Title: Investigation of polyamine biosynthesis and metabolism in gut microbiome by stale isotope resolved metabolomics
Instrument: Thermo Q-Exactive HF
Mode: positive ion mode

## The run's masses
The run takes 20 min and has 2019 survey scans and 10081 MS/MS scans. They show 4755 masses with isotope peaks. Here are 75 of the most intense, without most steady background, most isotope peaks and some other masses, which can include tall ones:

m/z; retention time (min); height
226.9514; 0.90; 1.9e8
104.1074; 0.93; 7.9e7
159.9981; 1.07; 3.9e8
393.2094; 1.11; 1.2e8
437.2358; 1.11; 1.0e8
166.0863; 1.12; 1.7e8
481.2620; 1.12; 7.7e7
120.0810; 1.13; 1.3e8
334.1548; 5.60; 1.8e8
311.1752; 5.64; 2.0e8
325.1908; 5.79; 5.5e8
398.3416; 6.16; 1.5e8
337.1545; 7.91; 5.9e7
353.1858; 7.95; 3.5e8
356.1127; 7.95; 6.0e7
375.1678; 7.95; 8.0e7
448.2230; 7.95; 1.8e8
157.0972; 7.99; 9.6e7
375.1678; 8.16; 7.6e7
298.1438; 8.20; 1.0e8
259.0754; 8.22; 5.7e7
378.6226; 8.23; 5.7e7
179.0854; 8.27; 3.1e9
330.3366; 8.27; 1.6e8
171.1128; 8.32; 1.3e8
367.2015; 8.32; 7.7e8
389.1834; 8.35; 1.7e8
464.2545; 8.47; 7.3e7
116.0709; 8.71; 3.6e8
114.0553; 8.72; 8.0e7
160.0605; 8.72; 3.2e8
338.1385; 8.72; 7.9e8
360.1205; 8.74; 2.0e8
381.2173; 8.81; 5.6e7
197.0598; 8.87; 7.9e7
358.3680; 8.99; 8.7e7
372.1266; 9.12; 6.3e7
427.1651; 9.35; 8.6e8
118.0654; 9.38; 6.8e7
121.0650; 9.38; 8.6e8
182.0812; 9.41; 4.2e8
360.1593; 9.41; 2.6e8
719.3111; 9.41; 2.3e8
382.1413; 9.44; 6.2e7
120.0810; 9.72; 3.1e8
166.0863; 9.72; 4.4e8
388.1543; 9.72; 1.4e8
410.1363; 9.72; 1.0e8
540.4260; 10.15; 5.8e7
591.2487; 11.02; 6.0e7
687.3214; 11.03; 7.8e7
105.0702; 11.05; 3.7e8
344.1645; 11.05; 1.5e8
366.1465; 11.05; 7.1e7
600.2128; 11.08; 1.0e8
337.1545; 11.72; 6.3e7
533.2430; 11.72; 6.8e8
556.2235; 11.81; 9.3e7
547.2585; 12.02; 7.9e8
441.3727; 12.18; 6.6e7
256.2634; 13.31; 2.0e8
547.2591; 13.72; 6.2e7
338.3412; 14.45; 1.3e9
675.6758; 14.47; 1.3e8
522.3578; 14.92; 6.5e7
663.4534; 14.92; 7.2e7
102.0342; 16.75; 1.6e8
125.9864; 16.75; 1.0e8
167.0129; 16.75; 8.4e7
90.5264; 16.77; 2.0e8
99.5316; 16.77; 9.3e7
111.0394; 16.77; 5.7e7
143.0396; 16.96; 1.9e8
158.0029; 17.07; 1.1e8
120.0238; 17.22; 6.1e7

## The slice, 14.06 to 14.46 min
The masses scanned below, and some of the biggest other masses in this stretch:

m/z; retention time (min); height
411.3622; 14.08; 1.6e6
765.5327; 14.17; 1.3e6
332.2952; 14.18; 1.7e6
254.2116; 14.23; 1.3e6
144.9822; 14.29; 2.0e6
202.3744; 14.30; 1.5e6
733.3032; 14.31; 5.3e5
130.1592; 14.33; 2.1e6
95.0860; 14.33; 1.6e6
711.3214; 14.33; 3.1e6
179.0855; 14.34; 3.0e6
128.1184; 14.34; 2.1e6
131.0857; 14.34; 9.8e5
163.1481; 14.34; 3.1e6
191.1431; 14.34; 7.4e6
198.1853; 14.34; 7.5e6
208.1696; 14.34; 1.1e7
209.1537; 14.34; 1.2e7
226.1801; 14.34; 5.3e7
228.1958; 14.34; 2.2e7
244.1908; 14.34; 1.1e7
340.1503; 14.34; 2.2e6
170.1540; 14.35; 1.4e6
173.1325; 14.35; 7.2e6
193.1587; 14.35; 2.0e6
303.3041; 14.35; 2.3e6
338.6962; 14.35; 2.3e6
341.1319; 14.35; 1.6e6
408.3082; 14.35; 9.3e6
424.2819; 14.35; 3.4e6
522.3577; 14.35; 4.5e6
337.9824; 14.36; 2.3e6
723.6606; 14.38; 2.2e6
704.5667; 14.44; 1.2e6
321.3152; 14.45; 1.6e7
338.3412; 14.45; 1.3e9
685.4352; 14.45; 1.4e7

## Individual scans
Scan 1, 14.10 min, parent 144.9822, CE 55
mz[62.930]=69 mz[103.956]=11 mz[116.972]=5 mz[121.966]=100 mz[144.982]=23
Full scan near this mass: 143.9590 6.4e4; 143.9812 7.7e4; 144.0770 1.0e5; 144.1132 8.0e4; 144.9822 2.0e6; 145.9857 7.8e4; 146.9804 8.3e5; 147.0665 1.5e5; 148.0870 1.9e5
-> Reads as inorganic or metal-containing ion.

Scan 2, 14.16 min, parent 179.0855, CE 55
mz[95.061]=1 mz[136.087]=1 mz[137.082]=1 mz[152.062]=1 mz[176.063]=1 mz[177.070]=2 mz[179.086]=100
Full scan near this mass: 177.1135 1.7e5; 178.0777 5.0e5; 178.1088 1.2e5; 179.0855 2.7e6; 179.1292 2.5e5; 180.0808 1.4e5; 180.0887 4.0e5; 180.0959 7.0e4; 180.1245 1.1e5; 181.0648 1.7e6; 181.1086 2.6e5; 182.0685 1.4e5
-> Composition C14H11+; not identified further. Possibly formed in the source.

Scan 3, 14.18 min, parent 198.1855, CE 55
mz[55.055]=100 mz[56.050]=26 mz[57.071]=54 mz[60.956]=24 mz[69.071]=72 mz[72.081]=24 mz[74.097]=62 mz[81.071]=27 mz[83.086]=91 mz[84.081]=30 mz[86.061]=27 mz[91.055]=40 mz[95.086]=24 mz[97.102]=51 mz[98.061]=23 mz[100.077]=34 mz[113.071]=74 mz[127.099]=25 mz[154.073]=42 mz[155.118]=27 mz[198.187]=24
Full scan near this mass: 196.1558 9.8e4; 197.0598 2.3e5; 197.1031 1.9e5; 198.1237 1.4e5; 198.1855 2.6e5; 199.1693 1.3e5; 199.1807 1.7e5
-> C12H24NO+; most likely C12H23NO as [M+H]+. No structure assigned. Likely class: Piperidines.
Possible structures for C12H23NO [M+H]+ (probability): Azacyclotridecan-2-one, O=C1CCCCCCCCCCCN1 0.41; 3-decylaziridin-2-one, CCCCCCCCCCC1NC1=O 0.06; not listed 0.53
Peak assignments: 198.187 = C12H24NO+ (precursor); 100.077 = C5H10NO+ loss of C7H14; 98.061 = C5H8NO+; 97.102 = C7H13+; 95.086 = C7H11+; 91.055 = C7H7+; 86.061 = C4H8NO+; 84.081 = C5H10N+; 83.086 = C6H11+; 81.071 = C6H9+; 74.097 = C4H12N+; 72.081 = C4H10N+; 69.071 = C5H9+; 57.071 = C4H9+; 56.050 = C3H6N+; 55.055 = C4H7+

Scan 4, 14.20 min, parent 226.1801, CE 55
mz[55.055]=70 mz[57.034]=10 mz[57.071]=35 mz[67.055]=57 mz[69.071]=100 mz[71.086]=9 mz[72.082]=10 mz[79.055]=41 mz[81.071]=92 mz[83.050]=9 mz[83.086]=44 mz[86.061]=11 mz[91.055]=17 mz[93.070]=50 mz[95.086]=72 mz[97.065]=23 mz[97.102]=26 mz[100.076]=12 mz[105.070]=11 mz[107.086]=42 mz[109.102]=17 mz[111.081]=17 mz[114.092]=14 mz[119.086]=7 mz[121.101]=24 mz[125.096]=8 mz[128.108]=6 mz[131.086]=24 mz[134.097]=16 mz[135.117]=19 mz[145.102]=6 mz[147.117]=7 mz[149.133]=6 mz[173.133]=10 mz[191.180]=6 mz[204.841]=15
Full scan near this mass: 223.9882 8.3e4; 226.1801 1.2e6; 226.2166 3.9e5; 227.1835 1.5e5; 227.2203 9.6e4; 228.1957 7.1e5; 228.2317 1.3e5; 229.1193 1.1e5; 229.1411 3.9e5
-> Composition C13H24NO2+; not identified further.
Peak assignments: 173.133 = C13H17+ loss of 2 H2O + NH3; 149.133 = C11H17+ loss of C2H7NO2; 147.117 = C11H15+; 145.102 = C11H13+; 135.117 = C10H15+ loss of C3H9NO2; 131.086 = C10H11+; 128.108 = C7H14NO+ loss of C6H10O; 125.096 = C8H13O+; 121.101 = C9H13+; 119.086 = C9H11+; 114.092 = C6H12NO+; 111.081 = C7H11O+; 109.102 = C8H13+; 107.086 = C8H11+; 105.070 = C8H9+; 100.076 = C5H10NO+; 97.102 = C7H13+; 97.065 = C6H9O+; 95.086 = C7H11+; 93.070 = C7H9+; 91.055 = C7H7+; 86.061 = C4H8NO+; 83.086 = C6H11+; 83.050 = C5H7O+; 81.071 = C6H9+; 79.055 = C6H7+; 72.082 = C4H10N+; 71.086 = C5H11+; 69.071 = C5H9+; 67.055 = C5H7+; 57.071 = C4H9+; 57.034 = C3H5O+; 55.055 = C4H7+

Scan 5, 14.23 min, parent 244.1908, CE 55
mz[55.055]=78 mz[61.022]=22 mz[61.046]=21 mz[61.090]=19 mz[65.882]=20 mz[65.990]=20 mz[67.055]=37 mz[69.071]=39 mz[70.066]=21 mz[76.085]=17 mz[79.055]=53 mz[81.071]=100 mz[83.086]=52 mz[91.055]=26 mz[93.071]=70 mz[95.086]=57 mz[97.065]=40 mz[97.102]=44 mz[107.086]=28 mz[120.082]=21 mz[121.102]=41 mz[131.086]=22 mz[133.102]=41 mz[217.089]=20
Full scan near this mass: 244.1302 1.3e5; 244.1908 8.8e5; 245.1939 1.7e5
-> C13H26NO3+; most likely C13H25NO3 as [M+H]+. No structure assigned.
Peak assignments: 133.102 = C10H13+; 131.086 = C10H11+; 121.102 = C9H13+; 120.082 = C8H10N+; 107.086 = C8H11+; 97.102 = C7H13+; 97.065 = C6H9O+; 95.086 = C7H11+; 93.071 = C7H9+; 91.055 = C7H7+; 83.086 = C6H11+; 81.071 = C6H9+; 79.055 = C6H7+; 70.066 = C4H8N+; 69.071 = C5H9+; 67.055 = C5H7+; 55.055 = C4H7+

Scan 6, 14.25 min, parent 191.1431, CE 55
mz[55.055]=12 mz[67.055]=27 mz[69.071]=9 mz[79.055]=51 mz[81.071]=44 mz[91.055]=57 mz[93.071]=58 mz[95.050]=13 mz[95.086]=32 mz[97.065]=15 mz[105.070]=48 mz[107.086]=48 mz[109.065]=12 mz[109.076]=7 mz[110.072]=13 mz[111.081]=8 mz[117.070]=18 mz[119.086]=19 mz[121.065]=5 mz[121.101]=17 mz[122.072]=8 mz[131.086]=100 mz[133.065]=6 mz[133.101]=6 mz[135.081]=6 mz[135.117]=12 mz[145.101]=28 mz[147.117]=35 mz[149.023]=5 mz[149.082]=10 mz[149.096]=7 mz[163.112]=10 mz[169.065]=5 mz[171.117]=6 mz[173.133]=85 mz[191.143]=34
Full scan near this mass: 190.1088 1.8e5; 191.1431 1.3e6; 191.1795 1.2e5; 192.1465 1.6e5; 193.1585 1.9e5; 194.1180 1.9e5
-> Elutes with scan 4, and together they fit one molecule, C13H20O2, as [M+NH4]+ there and [M+H-H2O]+ here. That would make the ion C13H19O+.
Peak assignments: 191.143 = C13H19O+ (precursor); 173.133 = C13H17+ loss of H2O; 163.112 = C11H15O+ loss of C2H4; 149.096 = C10H13O+ loss of C3H6; 147.117 = C11H15+ loss of C2H4O; 145.101 = C11H13+ loss of C2H6O; 135.117 = C10H15+ loss of C3H4O; 135.081 = C9H11O+ loss of C4H8; 133.101 = C10H13+ loss of C3H6O; 133.065 = C9H9O+ loss of C4H10; 131.086 = C10H11+ loss of C3H8O; 121.101 = C9H13+ loss of C4H6O; 121.065 = C8H9O+ loss of C5H10; 119.086 = C9H11+ loss of C4H8O; 117.070 = C9H9+ loss of C4H10O; 111.081 = C7H11O+ loss of C6H8; 109.065 = C7H9O+ loss of C6H10; 107.086 = C8H11+ loss of C5H8O; 105.070 = C8H9+ loss of C5H10O; 97.065 = C6H9O+ loss of C7H10; 95.086 = C7H11+ loss of C6H8O; 95.050 = C6H7O+ loss of C7H12; 93.071 = C7H9+ loss of C6H10O; 91.055 = C7H7+; 81.071 = C6H9+; 79.055 = C6H7+; 69.071 = C5H9+; 67.055 = C5H7+; 55.055 = C4H7+

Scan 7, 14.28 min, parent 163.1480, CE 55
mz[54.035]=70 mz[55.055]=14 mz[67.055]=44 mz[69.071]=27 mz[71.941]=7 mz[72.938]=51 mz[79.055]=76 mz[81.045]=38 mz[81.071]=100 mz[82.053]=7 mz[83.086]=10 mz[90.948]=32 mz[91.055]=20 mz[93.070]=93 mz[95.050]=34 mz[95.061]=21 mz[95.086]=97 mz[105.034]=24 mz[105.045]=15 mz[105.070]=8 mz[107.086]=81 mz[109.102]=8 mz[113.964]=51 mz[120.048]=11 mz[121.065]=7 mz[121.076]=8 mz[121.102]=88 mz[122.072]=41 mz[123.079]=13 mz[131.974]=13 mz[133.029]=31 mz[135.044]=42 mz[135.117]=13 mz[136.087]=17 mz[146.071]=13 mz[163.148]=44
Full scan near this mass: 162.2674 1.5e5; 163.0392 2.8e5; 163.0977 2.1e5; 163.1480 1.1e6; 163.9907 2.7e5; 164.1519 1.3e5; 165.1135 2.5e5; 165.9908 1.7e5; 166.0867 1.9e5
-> Composition C12H19+; not identified further.
Peak assignments: 163.148 = C12H19+ (precursor); 135.117 = C10H15+ loss of C2H4; 121.102 = C9H13+ loss of C3H6; 109.102 = C8H13+ loss of C4H6; 107.086 = C8H11+ loss of C4H8; 105.070 = C8H9+ loss of C4H10; 95.086 = C7H11+ loss of C5H8; 93.070 = C7H9+ loss of C5H10; 91.055 = C7H7+ loss of C5H12; 83.086 = C6H11+ loss of C6H8; 81.071 = C6H9+ loss of C6H10; 79.055 = C6H7+ loss of C6H12; 69.071 = C5H9+ loss of C7H10; 67.055 = C5H7+ loss of C7H12; 55.055 = C4H7+

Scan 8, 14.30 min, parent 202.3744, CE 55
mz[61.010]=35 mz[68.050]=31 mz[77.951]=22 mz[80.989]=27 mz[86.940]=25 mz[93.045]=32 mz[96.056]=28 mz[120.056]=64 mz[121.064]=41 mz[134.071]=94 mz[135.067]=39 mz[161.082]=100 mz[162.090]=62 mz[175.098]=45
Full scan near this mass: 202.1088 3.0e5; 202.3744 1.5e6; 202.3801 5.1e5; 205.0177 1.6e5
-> Formula: undetermined. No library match.

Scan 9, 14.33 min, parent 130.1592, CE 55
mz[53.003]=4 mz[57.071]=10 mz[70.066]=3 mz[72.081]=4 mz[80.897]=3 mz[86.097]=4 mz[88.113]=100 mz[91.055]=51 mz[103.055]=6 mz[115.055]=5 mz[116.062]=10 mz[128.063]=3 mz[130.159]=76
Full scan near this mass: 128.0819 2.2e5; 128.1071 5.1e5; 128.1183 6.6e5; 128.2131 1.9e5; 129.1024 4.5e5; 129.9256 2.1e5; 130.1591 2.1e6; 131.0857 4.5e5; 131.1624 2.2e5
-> Composition C8H20N+; not identified further. Likely class: Organonitrogen compounds.
Peak assignments: 130.159 = C8H20N+ (precursor); 88.113 = C5H14N+ loss of C3H6; 86.097 = C5H12N+ loss of C3H8; 72.081 = C4H10N+ loss of C4H10; 57.071 = C4H9+ loss of C4H11N

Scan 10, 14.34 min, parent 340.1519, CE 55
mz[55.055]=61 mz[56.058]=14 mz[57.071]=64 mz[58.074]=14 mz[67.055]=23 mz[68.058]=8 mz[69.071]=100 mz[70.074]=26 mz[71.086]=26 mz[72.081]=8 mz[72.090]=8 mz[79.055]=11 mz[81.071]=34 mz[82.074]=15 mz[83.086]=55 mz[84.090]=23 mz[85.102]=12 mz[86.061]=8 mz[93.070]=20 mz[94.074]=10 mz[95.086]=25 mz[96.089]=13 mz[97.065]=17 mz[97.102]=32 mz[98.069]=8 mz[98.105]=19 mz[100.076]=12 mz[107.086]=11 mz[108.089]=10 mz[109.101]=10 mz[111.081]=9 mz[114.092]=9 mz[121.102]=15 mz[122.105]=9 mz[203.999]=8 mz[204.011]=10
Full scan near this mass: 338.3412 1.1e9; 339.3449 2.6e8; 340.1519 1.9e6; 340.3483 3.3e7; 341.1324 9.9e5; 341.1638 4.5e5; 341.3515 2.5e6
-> Fragments with one fitting formula: 121.102 C9H13+, 114.092 C6H12NO+, 111.081 C7H11O+, 109.101 C8H13+, 107.086 C8H11+, 100.076 C5H10NO+, 97.102 C7H13+, 97.065 C6H9O+, 95.086 C7H11+, 93.070 C7H9+, 86.061 C4H8NO+, 85.102 C6H13+, 83.086 C6H11+, 81.071 C6H9+, 79.055 C6H7+, 72.081 C4H10N+, 69.071 C5H9+. Formula: undetermined. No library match. The spectrum may be mixed.

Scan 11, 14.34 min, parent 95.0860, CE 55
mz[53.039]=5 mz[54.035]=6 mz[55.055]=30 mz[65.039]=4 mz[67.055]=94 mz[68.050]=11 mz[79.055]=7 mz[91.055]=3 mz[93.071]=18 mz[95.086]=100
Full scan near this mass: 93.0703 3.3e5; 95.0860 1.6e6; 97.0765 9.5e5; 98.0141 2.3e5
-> Comes out with scan 5, which has this ion among its fragments, so it may be a piece broken off in the ion source. From this scan alone: Composition C7H11+; not identified further.
Peak assignments: 95.086 = C7H11+ (precursor); 79.055 = C6H7+ loss of CH4; 67.055 = C5H7+ loss of C2H4; 65.039 = C5H5+ loss of C2H6; 55.055 = C4H7+ loss of C3H4; 53.039 = C4H5+ loss of C3H6

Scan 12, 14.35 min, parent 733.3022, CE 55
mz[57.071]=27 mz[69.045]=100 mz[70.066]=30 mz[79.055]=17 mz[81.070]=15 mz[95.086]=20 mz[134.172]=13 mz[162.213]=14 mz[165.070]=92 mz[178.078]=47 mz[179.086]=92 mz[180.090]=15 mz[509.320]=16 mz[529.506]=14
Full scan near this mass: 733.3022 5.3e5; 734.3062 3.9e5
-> Fragments with one fitting formula: 95.086 C7H11+, 81.070 C6H9+, 79.055 C6H7+, 69.045 C3H5N2+. Formula: undetermined. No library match.

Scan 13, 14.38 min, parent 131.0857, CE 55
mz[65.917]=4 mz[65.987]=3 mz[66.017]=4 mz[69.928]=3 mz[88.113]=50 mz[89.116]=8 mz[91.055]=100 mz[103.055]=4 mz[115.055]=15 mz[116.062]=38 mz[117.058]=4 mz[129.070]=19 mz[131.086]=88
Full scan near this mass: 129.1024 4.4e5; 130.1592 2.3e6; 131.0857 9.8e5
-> Comes out with scan 5, which has this ion among its fragments, so it may be a piece broken off in the ion source. Going by this scan only: Composition C10H11+; not identified further.
Peak assignments: 131.086 = C10H11+ (precursor); 116.062 = C9H8+•; 115.055 = C9H7+ loss of CH4; 103.055 = C8H7+ loss of C2H4; 91.055 = C7H7+ loss of C3H4

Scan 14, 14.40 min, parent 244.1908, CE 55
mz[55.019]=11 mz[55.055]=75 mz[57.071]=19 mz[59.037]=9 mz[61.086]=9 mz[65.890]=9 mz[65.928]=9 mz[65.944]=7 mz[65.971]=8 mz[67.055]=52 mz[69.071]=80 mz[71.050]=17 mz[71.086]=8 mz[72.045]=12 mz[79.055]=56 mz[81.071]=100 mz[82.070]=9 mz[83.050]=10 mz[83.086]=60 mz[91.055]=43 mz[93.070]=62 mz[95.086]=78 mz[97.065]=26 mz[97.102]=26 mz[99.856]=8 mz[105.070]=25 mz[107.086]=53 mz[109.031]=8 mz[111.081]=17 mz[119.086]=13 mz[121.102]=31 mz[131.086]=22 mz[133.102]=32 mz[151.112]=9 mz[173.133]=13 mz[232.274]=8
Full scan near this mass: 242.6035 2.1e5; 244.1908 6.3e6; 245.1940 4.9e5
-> C13H26NO3+; most likely C13H25NO3 as [M+H]+. No structure assigned.
Peak assignments: 173.133 = C13H17+; 151.112 = C10H15O+; 133.102 = C10H13+; 131.086 = C10H11+; 121.102 = C9H13+; 119.086 = C9H11+; 111.081 = C7H11O+; 107.086 = C8H11+; 105.070 = C8H9+; 97.102 = C7H13+; 97.065 = C6H9O+; 95.086 = C7H11+; 93.070 = C7H9+; 91.055 = C7H7+; 83.086 = C6H11+; 83.050 = C5H7O+; 81.071 = C6H9+; 79.055 = C6H7+; 72.045 = C3H6NO+; 71.086 = C5H11+; 71.050 = C4H7O+; 69.071 = C5H9+; 67.055 = C5H7+; 57.071 = C4H9+; 55.055 = C4H7+; 55.019 = C3H3O+

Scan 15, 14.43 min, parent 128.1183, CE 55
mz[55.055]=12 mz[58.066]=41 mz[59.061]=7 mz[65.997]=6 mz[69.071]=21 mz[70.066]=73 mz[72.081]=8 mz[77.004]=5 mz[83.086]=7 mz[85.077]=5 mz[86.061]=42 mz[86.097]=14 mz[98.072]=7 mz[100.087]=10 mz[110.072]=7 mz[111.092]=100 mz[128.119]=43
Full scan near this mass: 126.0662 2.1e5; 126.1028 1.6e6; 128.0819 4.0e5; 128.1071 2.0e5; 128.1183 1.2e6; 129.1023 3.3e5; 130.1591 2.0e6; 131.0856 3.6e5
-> Composition C6H14N3+; not identified further.
Possible structures for C6H13N3 [M+H]+ (probability): 3-(3-aminopropylamino)propanenitrile, N#CCCNCCCN 0.05; (2-methyl-1,4,5,6-tetrahydropyrimidin-6-yl)methanamine, CC1=NCCC(CN)N1 0.05; not listed 0.90
Peak assignments: 128.119 = C6H14N3+ (precursor); 111.092 = C6H11N2+ loss of NH3; 100.087 = C4H10N3+ loss of C2H4; 98.072 = C4H8N3+ loss of C2H6; 86.097 = C5H12N+ loss of CH2N2; 85.077 = C4H9N2+ loss of C2H5N; 72.081 = C4H10N+ loss of C2H4N2; 70.066 = C4H8N+ loss of C2H6N2; 69.071 = C5H9+ loss of CH5N3; 59.061 = C2H7N2+ loss of C4H7N; 58.066 = C3H8N+ loss of C3H6N2; 55.055 = C4H7+ loss of C2H7N3

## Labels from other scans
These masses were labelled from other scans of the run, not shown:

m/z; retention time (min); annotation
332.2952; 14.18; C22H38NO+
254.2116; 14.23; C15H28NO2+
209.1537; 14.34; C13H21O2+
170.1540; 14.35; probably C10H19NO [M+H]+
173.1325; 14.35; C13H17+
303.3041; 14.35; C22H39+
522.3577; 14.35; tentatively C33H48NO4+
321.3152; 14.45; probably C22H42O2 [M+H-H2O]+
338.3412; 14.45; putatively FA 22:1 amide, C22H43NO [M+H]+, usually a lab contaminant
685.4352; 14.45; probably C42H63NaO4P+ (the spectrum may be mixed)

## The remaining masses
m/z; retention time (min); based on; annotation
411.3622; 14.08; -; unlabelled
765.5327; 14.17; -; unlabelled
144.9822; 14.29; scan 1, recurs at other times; probably an inorganic or metal-containing ion (perhaps background, or a peak's tail)
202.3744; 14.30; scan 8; unlabelled
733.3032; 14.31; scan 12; unlabelled
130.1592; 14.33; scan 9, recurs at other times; C8H20N+ (perhaps background, or a peak's tail)
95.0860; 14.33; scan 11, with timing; C7H11+, probably an in-source fragment of the molecule that gives 244.1908 (C13H25NO3)
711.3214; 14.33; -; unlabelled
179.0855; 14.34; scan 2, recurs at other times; probably C14H11+ (perhaps background, or a peak's tail)
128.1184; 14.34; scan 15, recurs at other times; C6H14N3+ (perhaps background, or a peak's tail)
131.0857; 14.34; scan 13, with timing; C10H11+, probably an in-source fragment of the molecule that gives 244.1908 (C13H25NO3)
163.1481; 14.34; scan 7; C12H19+
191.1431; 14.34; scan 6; C13H19O+
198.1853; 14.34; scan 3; probably C12H23NO [M+H]+
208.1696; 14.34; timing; probably [M+H-2H2O]+ of the molecule that gives 244.1908 (C13H25NO3)
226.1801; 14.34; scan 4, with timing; probably [M+H-H2O]+ of the molecule that gives 244.1908 (C13H25NO3)
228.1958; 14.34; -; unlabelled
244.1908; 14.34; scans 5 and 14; probably C13H25NO3 [M+H]+
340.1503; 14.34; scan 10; unlabelled
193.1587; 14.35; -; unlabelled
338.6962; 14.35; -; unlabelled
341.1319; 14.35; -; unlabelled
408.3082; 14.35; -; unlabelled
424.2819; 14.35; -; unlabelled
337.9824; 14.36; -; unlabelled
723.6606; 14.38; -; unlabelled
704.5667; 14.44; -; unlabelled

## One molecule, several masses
- At 14.34 min, 5 masses probably come from one molecule, C13H25NO3: 244.1908 [M+H]+, 226.1801 [M+H-H2O]+, 208.1696 [M+H-2H2O]+, 95.0860 fragment and 131.0857 fragment.